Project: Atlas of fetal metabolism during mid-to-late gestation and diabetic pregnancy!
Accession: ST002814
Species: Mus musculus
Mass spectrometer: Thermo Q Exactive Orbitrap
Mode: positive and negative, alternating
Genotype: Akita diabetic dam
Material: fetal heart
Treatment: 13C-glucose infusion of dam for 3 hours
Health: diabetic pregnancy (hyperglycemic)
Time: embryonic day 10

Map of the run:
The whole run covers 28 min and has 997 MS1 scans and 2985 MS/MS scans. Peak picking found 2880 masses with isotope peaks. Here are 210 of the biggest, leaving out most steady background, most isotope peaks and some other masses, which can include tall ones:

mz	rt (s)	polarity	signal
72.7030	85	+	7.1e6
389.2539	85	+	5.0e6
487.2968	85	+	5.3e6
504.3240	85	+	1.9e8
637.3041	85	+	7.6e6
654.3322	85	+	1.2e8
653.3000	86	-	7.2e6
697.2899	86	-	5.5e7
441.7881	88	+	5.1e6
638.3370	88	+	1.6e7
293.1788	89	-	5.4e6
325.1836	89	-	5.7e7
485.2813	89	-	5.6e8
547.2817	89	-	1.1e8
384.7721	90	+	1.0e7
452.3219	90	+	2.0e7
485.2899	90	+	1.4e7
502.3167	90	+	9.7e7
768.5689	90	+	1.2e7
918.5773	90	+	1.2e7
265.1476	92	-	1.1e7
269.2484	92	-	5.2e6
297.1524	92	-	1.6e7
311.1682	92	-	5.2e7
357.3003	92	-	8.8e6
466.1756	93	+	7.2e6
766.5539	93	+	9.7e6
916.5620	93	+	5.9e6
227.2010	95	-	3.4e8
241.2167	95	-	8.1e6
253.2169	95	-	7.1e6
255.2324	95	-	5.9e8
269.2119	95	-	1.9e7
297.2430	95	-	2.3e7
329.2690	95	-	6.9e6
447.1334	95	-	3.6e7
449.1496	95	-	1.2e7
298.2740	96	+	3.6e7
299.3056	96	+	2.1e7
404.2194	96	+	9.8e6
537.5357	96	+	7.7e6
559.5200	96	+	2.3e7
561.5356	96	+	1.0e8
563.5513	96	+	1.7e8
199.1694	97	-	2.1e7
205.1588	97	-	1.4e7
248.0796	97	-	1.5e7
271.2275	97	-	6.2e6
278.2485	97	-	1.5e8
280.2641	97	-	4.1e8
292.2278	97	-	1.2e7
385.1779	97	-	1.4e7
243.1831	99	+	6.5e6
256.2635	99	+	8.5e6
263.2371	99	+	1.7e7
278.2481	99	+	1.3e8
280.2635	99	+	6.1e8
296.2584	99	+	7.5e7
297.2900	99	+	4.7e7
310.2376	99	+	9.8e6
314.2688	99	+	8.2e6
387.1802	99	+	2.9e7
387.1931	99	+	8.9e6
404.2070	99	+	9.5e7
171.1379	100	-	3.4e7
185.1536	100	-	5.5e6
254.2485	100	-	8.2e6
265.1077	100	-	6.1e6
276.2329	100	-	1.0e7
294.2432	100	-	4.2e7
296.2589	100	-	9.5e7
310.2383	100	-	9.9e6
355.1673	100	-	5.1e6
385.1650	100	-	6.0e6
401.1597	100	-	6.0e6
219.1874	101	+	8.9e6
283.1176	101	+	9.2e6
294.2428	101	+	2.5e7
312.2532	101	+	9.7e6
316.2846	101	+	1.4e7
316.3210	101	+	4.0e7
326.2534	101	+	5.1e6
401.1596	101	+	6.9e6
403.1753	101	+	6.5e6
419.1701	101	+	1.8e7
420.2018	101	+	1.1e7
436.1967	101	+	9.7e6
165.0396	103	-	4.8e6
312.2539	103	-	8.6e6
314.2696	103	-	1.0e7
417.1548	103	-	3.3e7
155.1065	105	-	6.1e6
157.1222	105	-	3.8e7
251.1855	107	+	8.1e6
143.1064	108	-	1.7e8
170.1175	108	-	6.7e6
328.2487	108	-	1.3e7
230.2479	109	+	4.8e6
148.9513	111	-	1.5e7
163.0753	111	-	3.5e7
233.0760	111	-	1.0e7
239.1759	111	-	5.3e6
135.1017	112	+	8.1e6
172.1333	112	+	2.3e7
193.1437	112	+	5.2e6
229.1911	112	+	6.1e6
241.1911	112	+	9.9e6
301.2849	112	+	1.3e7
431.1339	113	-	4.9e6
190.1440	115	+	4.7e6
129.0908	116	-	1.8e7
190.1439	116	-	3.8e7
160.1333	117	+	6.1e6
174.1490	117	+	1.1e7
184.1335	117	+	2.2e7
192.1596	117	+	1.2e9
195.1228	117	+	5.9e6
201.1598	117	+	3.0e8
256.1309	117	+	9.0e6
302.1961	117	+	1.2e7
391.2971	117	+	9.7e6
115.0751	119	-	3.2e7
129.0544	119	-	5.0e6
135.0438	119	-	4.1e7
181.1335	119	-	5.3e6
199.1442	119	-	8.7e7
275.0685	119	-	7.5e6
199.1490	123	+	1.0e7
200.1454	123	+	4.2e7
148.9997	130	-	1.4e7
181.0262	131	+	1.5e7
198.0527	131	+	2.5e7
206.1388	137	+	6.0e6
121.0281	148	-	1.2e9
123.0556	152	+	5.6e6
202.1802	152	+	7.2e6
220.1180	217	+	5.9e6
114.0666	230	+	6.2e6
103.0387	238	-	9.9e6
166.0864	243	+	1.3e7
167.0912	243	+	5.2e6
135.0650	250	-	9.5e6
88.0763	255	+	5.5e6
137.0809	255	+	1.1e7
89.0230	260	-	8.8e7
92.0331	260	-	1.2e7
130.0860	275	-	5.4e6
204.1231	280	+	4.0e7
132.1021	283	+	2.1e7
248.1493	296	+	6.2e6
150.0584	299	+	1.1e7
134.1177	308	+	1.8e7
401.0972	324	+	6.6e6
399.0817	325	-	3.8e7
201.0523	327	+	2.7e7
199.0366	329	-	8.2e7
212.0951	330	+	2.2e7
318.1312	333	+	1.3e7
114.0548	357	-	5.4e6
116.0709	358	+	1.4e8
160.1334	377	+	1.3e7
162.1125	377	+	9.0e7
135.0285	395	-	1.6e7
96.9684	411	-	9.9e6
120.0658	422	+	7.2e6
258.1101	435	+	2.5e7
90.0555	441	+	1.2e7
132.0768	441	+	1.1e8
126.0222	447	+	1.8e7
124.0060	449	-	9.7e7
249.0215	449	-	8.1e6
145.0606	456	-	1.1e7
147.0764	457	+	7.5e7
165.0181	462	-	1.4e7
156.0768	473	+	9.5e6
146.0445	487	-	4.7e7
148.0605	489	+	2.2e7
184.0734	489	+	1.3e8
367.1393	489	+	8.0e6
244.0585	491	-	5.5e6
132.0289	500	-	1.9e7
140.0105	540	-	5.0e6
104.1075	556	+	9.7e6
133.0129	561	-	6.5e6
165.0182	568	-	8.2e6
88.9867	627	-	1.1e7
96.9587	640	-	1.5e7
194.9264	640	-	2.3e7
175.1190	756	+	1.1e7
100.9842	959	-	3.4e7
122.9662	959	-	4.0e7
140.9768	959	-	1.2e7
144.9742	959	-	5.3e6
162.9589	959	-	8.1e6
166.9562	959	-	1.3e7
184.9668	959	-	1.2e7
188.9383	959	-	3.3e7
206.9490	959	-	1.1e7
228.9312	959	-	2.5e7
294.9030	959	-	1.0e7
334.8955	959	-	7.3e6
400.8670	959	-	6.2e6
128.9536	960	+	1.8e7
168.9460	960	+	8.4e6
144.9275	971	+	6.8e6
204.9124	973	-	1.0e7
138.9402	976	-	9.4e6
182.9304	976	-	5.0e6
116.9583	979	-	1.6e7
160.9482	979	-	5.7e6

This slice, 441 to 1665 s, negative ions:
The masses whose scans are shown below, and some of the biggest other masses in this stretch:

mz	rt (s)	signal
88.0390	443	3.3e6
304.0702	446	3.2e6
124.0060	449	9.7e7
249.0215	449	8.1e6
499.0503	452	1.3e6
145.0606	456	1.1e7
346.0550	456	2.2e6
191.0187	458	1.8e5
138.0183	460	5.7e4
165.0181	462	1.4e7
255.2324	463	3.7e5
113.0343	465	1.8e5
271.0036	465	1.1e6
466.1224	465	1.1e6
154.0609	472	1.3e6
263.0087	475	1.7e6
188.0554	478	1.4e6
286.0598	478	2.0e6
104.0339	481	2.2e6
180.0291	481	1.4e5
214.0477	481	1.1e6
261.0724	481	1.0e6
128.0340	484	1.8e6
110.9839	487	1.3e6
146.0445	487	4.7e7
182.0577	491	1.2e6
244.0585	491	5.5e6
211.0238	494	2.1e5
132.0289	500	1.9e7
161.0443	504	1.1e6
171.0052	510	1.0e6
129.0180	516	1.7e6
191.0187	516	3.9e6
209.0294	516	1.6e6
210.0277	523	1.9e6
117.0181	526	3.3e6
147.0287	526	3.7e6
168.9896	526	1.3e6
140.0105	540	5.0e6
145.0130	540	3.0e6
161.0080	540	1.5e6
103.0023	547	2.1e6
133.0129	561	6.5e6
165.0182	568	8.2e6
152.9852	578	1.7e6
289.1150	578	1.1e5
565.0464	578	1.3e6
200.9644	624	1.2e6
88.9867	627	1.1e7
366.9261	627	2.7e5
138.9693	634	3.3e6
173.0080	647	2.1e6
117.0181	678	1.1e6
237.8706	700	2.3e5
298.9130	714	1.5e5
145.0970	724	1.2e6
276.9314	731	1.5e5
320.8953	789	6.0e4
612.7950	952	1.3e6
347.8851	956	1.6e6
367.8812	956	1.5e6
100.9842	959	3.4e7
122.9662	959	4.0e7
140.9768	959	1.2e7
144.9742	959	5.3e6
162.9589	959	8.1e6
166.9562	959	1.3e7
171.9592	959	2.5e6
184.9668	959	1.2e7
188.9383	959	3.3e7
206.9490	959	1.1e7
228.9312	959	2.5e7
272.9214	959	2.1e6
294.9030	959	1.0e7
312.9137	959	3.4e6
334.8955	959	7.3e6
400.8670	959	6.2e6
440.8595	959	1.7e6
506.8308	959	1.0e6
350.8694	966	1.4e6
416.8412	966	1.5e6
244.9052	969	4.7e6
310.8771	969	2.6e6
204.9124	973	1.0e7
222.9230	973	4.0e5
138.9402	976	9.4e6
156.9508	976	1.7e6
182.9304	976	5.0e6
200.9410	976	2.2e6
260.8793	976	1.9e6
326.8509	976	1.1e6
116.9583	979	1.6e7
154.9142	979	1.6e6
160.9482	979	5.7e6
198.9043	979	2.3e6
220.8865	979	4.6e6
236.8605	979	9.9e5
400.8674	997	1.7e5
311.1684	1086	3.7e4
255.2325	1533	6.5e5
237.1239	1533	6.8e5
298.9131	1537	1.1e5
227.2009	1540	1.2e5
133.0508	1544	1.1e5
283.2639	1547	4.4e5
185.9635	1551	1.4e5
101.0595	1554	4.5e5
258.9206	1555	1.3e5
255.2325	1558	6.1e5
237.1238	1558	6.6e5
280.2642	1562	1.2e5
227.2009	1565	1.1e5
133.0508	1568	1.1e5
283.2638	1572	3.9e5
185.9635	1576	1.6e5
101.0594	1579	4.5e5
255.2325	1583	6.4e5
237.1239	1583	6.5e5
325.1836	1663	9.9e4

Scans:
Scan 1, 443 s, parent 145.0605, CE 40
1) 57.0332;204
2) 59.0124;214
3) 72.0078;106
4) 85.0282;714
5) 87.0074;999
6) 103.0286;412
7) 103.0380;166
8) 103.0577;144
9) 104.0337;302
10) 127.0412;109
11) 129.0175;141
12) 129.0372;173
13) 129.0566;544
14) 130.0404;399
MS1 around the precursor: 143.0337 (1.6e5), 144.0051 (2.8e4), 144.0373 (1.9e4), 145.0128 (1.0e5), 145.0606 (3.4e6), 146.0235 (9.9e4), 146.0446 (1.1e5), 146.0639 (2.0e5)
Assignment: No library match. No confident formula.

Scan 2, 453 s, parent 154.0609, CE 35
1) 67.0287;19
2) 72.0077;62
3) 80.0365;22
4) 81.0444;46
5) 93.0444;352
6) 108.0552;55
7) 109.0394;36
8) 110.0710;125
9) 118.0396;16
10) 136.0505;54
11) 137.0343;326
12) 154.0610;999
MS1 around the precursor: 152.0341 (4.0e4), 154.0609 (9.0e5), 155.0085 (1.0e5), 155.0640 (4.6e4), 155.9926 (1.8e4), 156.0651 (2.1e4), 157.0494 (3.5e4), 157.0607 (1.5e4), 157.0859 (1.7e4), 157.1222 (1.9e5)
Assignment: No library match. No confident formula. Neutral losses: NH3 to 137.0343, H2O to 136.0505, CO2 to 110.0710, CH2O2 to 108.0552.

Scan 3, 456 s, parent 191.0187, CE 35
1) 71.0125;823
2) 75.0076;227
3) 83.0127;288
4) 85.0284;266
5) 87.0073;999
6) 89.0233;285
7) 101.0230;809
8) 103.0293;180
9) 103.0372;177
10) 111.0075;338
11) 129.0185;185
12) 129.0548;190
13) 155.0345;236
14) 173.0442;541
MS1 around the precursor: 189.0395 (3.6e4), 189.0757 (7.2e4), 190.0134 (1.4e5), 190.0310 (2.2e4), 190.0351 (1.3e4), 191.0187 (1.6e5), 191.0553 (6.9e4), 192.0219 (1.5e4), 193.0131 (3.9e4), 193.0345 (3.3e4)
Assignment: Composition C6H7O7-; not identified further. This scan alone may not settle the call.

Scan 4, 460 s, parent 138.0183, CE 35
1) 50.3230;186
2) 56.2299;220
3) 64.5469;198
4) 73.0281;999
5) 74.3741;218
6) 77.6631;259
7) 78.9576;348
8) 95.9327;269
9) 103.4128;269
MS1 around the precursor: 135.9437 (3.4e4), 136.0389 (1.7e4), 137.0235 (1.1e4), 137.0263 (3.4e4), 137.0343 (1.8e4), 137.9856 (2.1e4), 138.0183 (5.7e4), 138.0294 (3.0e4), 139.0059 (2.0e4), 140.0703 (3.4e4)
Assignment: Reads as inorganic or metal-containing ion. This scan alone may not settle the call.

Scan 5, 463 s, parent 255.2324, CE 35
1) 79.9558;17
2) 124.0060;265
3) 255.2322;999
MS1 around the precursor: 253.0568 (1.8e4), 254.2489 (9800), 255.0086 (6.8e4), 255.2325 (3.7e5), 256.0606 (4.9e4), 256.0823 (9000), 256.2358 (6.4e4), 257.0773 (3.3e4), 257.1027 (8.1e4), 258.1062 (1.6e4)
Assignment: C16H31O2-; most likely C16H32O2 as [M-H]-. No structure assigned.

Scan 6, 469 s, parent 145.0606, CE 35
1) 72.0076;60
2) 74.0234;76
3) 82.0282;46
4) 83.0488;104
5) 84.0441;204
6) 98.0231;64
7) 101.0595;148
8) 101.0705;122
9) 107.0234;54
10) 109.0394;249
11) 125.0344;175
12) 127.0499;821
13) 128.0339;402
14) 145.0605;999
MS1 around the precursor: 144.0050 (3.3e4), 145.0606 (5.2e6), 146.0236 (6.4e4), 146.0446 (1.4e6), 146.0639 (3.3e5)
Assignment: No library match. No confident formula. Neutral losses: NH3 to 128.0339, H2O to 127.0499, 2 H2O to 109.0394, CO2 to 101.0705.

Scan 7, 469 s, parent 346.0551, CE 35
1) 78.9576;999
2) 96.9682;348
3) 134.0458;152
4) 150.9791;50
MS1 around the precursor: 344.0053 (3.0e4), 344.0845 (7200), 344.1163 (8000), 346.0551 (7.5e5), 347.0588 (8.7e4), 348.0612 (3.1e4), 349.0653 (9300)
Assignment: Best ion formula, uncertain: C9H17NO11P-. This ion alone may not settle the call.

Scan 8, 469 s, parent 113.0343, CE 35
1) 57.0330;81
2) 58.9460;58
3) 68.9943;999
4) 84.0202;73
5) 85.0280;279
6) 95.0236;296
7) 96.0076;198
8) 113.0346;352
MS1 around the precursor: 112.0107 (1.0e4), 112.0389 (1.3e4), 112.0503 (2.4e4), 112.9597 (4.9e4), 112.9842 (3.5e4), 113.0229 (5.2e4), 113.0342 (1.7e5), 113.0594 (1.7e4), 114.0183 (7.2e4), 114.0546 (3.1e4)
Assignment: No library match. No confident formula. Neutral losses: NH3 to 96.0076, H2O to 95.0236.

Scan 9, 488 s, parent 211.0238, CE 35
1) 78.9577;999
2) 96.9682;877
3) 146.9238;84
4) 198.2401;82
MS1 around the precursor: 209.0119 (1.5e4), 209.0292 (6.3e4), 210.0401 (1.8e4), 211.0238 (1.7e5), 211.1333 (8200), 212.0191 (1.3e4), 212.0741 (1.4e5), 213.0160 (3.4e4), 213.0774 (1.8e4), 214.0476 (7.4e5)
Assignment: Reads as inorganic or metal-containing ion.

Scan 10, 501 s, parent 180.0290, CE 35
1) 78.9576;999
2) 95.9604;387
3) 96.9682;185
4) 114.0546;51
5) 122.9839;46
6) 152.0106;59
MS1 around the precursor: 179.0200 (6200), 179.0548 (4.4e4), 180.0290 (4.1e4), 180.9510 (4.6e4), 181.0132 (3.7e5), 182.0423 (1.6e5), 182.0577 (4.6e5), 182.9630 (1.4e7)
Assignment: Reads as inorganic or metal-containing ion.

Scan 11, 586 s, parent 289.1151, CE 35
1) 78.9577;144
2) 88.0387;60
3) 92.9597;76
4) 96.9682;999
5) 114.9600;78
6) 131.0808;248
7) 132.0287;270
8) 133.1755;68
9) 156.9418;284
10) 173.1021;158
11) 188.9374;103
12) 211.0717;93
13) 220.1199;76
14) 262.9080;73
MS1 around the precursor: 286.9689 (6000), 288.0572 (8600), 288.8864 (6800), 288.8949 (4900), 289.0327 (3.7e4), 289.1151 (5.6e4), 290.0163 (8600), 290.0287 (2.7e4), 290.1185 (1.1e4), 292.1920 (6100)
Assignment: Best ion formula, uncertain: C10H17N4O6-. Much of the strong signal is not assigned to this ion.

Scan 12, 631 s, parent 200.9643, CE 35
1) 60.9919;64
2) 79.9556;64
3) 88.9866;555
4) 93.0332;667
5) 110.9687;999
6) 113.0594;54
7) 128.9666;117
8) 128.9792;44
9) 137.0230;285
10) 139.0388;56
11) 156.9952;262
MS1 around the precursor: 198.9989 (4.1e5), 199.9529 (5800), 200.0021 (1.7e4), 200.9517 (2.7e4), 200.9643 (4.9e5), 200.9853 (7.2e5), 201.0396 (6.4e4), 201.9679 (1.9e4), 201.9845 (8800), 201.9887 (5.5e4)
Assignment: Reads as inorganic or metal-containing ion. The spectrum may be mixed.

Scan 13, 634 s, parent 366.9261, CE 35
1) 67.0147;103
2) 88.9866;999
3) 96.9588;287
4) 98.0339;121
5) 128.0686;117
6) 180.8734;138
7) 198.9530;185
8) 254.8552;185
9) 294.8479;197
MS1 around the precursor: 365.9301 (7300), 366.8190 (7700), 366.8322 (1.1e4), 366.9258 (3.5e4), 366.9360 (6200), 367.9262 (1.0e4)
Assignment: Reads as inorganic or metal-containing ion.

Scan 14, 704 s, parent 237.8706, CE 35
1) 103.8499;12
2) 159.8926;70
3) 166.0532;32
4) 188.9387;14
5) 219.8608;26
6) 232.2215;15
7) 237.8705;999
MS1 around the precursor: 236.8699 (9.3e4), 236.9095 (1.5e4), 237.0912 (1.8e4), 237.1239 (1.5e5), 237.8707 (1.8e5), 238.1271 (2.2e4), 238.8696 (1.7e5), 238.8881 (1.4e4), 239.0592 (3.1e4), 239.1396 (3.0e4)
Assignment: Reads as inorganic or metal-containing ion. The spectrum may be mixed.

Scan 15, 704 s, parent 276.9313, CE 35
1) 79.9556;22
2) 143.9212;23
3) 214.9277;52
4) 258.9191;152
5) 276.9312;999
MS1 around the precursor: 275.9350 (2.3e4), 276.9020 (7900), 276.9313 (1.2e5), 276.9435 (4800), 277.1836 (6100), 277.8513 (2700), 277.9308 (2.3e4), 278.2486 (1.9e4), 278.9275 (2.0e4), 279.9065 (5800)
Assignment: Reads as inorganic or metal-containing ion. This scan alone may not settle the call.

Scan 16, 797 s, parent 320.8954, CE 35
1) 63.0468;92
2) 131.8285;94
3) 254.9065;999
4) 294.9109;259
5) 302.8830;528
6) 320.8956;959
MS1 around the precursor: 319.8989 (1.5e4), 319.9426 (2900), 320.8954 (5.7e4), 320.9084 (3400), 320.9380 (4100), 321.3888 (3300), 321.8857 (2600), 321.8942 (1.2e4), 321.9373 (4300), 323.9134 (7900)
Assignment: Reads as inorganic or metal-containing ion.

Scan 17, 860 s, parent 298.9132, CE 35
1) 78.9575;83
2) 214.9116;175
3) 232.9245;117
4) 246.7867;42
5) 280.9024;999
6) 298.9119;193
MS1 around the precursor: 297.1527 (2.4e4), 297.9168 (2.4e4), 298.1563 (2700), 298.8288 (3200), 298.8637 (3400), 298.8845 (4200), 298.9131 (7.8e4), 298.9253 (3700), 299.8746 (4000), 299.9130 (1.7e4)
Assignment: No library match. Candidate ion formulas, none certain: C9H4BrN2O3S- 0.26. Neutral losses: H2O to 280.9024.

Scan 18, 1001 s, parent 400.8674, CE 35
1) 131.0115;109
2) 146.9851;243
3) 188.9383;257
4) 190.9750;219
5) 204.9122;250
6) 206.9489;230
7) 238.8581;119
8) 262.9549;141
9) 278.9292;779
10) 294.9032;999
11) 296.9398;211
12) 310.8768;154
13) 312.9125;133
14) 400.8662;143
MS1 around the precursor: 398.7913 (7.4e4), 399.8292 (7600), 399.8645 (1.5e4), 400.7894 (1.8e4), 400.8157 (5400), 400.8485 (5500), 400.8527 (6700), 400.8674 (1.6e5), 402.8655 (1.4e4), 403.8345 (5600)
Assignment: Reads as inorganic or metal-containing ion.

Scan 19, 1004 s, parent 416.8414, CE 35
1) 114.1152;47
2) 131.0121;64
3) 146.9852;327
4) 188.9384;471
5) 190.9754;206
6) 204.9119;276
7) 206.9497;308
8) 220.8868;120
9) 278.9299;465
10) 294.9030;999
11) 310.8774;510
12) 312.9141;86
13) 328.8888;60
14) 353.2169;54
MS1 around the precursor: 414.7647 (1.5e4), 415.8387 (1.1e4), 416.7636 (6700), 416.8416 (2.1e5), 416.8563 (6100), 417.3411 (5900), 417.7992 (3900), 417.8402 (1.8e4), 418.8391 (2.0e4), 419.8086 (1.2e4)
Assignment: Reads as inorganic or metal-containing ion.

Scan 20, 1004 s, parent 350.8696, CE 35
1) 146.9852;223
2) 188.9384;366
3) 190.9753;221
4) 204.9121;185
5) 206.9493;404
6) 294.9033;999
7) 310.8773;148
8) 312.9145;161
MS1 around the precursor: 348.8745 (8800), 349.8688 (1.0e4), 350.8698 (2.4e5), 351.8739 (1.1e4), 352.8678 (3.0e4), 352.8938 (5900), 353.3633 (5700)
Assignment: Reads as inorganic or metal-containing ion.

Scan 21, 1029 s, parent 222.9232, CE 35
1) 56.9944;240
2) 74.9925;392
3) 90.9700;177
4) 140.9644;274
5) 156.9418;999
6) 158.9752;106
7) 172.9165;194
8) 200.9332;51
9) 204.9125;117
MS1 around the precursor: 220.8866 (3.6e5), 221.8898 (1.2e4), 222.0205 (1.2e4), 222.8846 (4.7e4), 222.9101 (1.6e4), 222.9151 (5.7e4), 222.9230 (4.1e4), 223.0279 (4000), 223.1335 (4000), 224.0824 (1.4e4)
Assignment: Reads as inorganic or metal-containing ion. The spectrum may be mixed.

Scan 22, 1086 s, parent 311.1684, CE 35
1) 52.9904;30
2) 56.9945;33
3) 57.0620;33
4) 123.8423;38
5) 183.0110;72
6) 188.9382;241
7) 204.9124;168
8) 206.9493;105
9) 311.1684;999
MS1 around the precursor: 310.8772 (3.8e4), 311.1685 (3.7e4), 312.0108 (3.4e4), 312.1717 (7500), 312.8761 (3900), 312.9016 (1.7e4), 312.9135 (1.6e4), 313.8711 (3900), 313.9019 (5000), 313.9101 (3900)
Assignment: C17H27O3S-; most likely C17H28O3S as [M-H]-. No structure assigned. The spectrum may be mixed.

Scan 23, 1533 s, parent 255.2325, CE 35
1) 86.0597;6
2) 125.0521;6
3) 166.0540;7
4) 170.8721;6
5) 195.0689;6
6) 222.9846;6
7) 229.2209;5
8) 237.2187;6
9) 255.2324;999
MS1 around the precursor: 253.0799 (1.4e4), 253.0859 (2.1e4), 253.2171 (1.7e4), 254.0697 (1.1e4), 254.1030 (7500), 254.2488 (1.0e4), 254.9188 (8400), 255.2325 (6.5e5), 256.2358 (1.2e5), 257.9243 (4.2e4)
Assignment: Composition C16H31O2-; not identified further. This scan alone may not settle the call.

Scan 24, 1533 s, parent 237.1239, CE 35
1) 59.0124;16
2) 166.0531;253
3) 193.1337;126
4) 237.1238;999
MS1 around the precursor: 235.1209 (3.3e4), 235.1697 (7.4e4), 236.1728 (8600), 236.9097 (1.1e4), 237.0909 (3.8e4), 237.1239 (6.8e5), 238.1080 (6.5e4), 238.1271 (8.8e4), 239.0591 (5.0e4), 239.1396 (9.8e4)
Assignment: Best ion formula, uncertain: C12H17N2O3-. This scan alone may not settle the call.

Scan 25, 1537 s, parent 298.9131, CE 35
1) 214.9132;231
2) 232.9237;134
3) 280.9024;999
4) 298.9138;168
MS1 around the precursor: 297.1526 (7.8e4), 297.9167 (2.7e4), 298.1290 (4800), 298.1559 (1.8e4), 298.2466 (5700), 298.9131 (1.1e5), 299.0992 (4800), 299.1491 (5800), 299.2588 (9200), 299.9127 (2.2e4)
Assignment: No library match. Candidate ion formulas, none certain: C9H4BrN2O3S- 0.25. Neutral losses: H2O to 280.9024.

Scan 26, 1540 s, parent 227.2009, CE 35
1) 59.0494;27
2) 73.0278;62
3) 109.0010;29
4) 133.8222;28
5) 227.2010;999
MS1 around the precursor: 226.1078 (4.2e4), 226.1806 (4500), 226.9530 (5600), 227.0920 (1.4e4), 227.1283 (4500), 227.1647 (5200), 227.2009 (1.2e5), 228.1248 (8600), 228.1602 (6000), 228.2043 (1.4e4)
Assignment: Best ion formula, uncertain: C14H27O2-. This scan alone may not settle the call.

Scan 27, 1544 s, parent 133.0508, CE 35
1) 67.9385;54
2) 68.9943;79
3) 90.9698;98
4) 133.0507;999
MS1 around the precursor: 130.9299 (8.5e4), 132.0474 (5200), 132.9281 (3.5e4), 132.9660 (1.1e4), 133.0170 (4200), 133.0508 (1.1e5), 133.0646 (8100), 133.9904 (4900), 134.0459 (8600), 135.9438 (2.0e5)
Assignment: Best ion formula, uncertain: C5H9O4-.

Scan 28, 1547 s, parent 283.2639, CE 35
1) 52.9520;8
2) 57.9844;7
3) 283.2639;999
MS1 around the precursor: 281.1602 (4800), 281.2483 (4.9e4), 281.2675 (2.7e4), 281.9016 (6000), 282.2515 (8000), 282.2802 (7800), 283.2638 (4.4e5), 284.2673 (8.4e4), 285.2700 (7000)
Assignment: Best ion formula, uncertain: C18H35O2-. This scan alone may not settle the call.

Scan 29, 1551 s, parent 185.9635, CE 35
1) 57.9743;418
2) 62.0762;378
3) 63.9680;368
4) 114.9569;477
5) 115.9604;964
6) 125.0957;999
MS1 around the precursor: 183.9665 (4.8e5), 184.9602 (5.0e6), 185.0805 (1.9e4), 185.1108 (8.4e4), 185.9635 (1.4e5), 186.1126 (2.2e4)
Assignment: Reads as inorganic or metal-containing ion.

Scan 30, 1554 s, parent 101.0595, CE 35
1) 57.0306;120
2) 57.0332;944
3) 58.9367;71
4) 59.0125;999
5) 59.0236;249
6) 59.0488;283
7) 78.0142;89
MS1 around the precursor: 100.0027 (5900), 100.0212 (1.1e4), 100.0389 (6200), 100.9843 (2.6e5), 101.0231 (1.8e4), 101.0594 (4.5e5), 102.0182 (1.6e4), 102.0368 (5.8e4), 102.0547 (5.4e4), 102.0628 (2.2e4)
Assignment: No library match. No confident formula. Neutral losses: C2H2O to 59.0488, C3H6 to 59.0125.

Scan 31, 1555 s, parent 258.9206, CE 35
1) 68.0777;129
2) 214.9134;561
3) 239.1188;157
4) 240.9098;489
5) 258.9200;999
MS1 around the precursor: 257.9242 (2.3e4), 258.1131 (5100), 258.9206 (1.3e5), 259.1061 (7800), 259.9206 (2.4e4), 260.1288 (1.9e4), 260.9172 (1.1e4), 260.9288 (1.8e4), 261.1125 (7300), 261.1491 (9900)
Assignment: Reads as inorganic or metal-containing ion.

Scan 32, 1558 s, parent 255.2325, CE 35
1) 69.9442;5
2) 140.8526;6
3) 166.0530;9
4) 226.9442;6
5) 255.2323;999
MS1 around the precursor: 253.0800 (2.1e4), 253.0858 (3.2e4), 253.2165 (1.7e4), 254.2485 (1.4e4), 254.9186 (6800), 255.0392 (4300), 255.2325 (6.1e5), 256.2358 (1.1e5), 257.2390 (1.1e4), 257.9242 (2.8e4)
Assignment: Best ion formula, uncertain: C16H31O2-.

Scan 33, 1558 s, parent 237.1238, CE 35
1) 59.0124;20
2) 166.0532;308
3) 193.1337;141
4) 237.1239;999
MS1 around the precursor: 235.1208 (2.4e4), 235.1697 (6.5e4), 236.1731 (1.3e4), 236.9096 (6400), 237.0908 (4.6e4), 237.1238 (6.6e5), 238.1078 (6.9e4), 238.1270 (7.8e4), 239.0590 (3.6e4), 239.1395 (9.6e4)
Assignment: Best ion formula, uncertain: C12H17N2O3-. This scan alone may not settle the call.

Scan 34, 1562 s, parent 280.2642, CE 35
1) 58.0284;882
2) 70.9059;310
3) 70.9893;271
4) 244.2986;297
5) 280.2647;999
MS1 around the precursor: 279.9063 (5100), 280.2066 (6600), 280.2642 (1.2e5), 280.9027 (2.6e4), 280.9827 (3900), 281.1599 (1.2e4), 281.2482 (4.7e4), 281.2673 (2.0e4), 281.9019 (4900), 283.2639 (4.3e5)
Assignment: Best ion formula, uncertain: C18H34NO-.

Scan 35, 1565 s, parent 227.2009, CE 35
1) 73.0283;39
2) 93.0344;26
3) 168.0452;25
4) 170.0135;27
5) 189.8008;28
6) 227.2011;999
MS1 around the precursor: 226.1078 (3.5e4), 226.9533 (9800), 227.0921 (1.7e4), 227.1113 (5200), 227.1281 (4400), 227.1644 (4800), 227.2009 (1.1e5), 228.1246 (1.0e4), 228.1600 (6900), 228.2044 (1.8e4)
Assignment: Best ion formula, uncertain: C14H27O2-. This scan alone may not settle the call.

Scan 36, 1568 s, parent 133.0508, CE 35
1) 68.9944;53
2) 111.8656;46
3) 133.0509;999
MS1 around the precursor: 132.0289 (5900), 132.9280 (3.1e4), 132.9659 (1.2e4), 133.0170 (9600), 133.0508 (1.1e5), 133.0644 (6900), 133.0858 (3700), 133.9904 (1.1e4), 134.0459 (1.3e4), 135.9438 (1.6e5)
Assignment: Composition C5H9O4-; not identified further. This scan alone may not settle the call.

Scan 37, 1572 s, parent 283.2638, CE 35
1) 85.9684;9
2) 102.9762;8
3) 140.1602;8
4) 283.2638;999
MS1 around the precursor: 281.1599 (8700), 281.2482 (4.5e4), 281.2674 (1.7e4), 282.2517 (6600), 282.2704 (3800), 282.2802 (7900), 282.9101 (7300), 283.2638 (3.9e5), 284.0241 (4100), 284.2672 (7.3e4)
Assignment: Best ion formula, uncertain: C18H35O2-.

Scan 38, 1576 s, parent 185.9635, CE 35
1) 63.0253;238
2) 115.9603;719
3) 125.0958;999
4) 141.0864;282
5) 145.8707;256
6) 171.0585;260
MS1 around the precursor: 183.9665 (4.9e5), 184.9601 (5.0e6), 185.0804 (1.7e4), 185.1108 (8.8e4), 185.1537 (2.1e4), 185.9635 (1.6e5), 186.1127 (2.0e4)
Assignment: Reads as inorganic or metal-containing ion. This scan alone may not settle the call.

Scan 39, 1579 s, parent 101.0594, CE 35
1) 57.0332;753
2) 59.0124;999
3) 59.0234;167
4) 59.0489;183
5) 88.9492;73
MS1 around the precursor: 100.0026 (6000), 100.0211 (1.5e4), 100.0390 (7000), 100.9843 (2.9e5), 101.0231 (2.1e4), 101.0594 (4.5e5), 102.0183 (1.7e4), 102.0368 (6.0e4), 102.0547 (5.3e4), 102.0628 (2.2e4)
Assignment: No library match. No confident formula. Neutral losses: C2H2O to 59.0489, C3H6 to 59.0124.

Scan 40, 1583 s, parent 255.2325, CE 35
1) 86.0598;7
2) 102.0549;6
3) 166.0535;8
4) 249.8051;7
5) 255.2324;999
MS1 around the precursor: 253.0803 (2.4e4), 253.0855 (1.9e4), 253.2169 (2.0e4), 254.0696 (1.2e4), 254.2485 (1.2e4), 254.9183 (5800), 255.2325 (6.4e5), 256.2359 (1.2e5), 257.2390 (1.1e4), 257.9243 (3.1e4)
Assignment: Best ion formula, uncertain: C16H31O2-.

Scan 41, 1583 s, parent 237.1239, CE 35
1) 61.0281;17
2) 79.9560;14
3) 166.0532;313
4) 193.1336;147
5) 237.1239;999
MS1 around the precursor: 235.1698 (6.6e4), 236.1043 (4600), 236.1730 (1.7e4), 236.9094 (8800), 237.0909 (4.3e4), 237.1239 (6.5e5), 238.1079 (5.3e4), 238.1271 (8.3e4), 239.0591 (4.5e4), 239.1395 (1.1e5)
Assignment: Best ion formula, uncertain: C12H17N2O3-. This scan alone may not settle the call.

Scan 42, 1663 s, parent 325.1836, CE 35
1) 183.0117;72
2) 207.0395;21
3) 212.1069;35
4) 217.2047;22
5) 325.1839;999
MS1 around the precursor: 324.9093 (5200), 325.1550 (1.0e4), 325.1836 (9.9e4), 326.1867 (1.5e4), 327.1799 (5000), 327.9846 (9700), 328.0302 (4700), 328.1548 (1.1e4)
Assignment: Best ion formula, uncertain: C18H29O3S-.

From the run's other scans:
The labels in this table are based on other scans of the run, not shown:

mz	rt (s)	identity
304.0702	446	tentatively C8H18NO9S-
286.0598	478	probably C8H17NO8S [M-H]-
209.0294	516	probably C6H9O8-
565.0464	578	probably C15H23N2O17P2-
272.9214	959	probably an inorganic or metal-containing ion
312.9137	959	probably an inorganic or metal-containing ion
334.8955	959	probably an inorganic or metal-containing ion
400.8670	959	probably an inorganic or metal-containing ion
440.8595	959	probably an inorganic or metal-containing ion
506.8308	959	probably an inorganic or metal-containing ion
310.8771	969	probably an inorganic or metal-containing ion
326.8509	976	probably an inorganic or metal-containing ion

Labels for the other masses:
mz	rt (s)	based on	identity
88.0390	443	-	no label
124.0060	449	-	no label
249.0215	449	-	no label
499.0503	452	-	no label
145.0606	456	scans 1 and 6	no label
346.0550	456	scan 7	tentatively C9H17NO11P-
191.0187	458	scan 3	probably C6H7O7-
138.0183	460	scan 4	probably an inorganic or metal-containing ion
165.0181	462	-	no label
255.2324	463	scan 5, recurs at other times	probably C16H32O2 [M-H]- (perhaps background, or a peak's tail)
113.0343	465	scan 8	no label
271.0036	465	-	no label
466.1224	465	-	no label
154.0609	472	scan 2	no label
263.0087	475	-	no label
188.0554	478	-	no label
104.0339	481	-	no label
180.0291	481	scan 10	probably an inorganic or metal-containing ion
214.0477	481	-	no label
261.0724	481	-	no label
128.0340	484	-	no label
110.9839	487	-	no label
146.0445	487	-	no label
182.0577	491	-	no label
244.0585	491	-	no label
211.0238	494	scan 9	probably an inorganic or metal-containing ion
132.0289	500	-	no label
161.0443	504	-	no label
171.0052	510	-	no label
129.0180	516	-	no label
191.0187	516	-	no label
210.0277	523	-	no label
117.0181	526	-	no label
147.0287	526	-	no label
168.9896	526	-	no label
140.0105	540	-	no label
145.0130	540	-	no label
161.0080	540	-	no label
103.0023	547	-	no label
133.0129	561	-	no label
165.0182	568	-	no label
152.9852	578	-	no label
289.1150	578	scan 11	tentatively C10H17N4O6- (the spectrum may be mixed)
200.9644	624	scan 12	probably an inorganic or metal-containing ion
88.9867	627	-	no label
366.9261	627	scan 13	probably an inorganic or metal-containing ion
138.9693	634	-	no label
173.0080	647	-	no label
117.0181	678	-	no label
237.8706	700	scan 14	probably an inorganic or metal-containing ion
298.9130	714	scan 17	no label
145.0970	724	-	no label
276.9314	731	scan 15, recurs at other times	probably an inorganic or metal-containing ion (perhaps background, or a peak's tail)
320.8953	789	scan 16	probably an inorganic or metal-containing ion
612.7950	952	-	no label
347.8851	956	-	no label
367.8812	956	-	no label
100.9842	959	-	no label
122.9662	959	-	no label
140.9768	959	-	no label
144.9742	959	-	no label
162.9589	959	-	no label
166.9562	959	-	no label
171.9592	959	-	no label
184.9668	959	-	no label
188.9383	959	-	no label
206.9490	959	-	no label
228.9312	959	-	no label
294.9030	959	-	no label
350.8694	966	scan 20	probably an inorganic or metal-containing ion
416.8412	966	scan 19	probably an inorganic or metal-containing ion
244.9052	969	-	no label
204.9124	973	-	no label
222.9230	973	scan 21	probably an inorganic or metal-containing ion
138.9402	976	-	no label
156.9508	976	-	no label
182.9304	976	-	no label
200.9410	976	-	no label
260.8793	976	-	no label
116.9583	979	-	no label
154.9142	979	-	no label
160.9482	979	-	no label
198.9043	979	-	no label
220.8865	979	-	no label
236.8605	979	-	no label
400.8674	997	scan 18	probably an inorganic or metal-containing ion
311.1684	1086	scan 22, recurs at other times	probably C17H28O3S [M-H]- (the spectrum may be mixed) (perhaps background, or a peak's tail)
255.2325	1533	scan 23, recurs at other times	probably C16H31O2- (perhaps background, or a peak's tail)
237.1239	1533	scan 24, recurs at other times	tentatively C12H17N2O3- (perhaps background, or a peak's tail)
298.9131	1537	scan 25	no label
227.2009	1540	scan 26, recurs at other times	tentatively C14H27O2- (perhaps background, or a peak's tail)
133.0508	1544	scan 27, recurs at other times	tentatively C5H9O4- (perhaps background, or a peak's tail)
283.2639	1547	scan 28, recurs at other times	tentatively C18H35O2- (perhaps background, or a peak's tail)
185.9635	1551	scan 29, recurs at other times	probably an inorganic or metal-containing ion (perhaps background, or a peak's tail)
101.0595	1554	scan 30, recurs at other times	no label (perhaps background, or a peak's tail)
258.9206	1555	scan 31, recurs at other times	probably an inorganic or metal-containing ion (perhaps background, or a peak's tail)
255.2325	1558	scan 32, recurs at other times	tentatively C16H31O2- (perhaps background, or a peak's tail)
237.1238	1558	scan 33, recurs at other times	tentatively C12H17N2O3- (perhaps background, or a peak's tail)
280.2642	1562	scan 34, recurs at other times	tentatively C18H34NO- (perhaps background, or a peak's tail)
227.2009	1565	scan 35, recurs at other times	tentatively C14H27O2- (perhaps background, or a peak's tail)
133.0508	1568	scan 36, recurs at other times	probably C5H9O4- (perhaps background, or a peak's tail)
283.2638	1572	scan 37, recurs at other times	tentatively C18H35O2- (perhaps background, or a peak's tail)
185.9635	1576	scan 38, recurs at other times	probably an inorganic or metal-containing ion (perhaps background, or a peak's tail)
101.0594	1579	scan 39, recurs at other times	no label (perhaps background, or a peak's tail)
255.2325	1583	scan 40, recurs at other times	tentatively C16H31O2- (perhaps background, or a peak's tail)
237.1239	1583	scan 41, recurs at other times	tentatively C12H17N2O3- (perhaps background, or a peak's tail)
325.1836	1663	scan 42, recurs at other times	tentatively C18H29O3S- (perhaps background, or a peak's tail)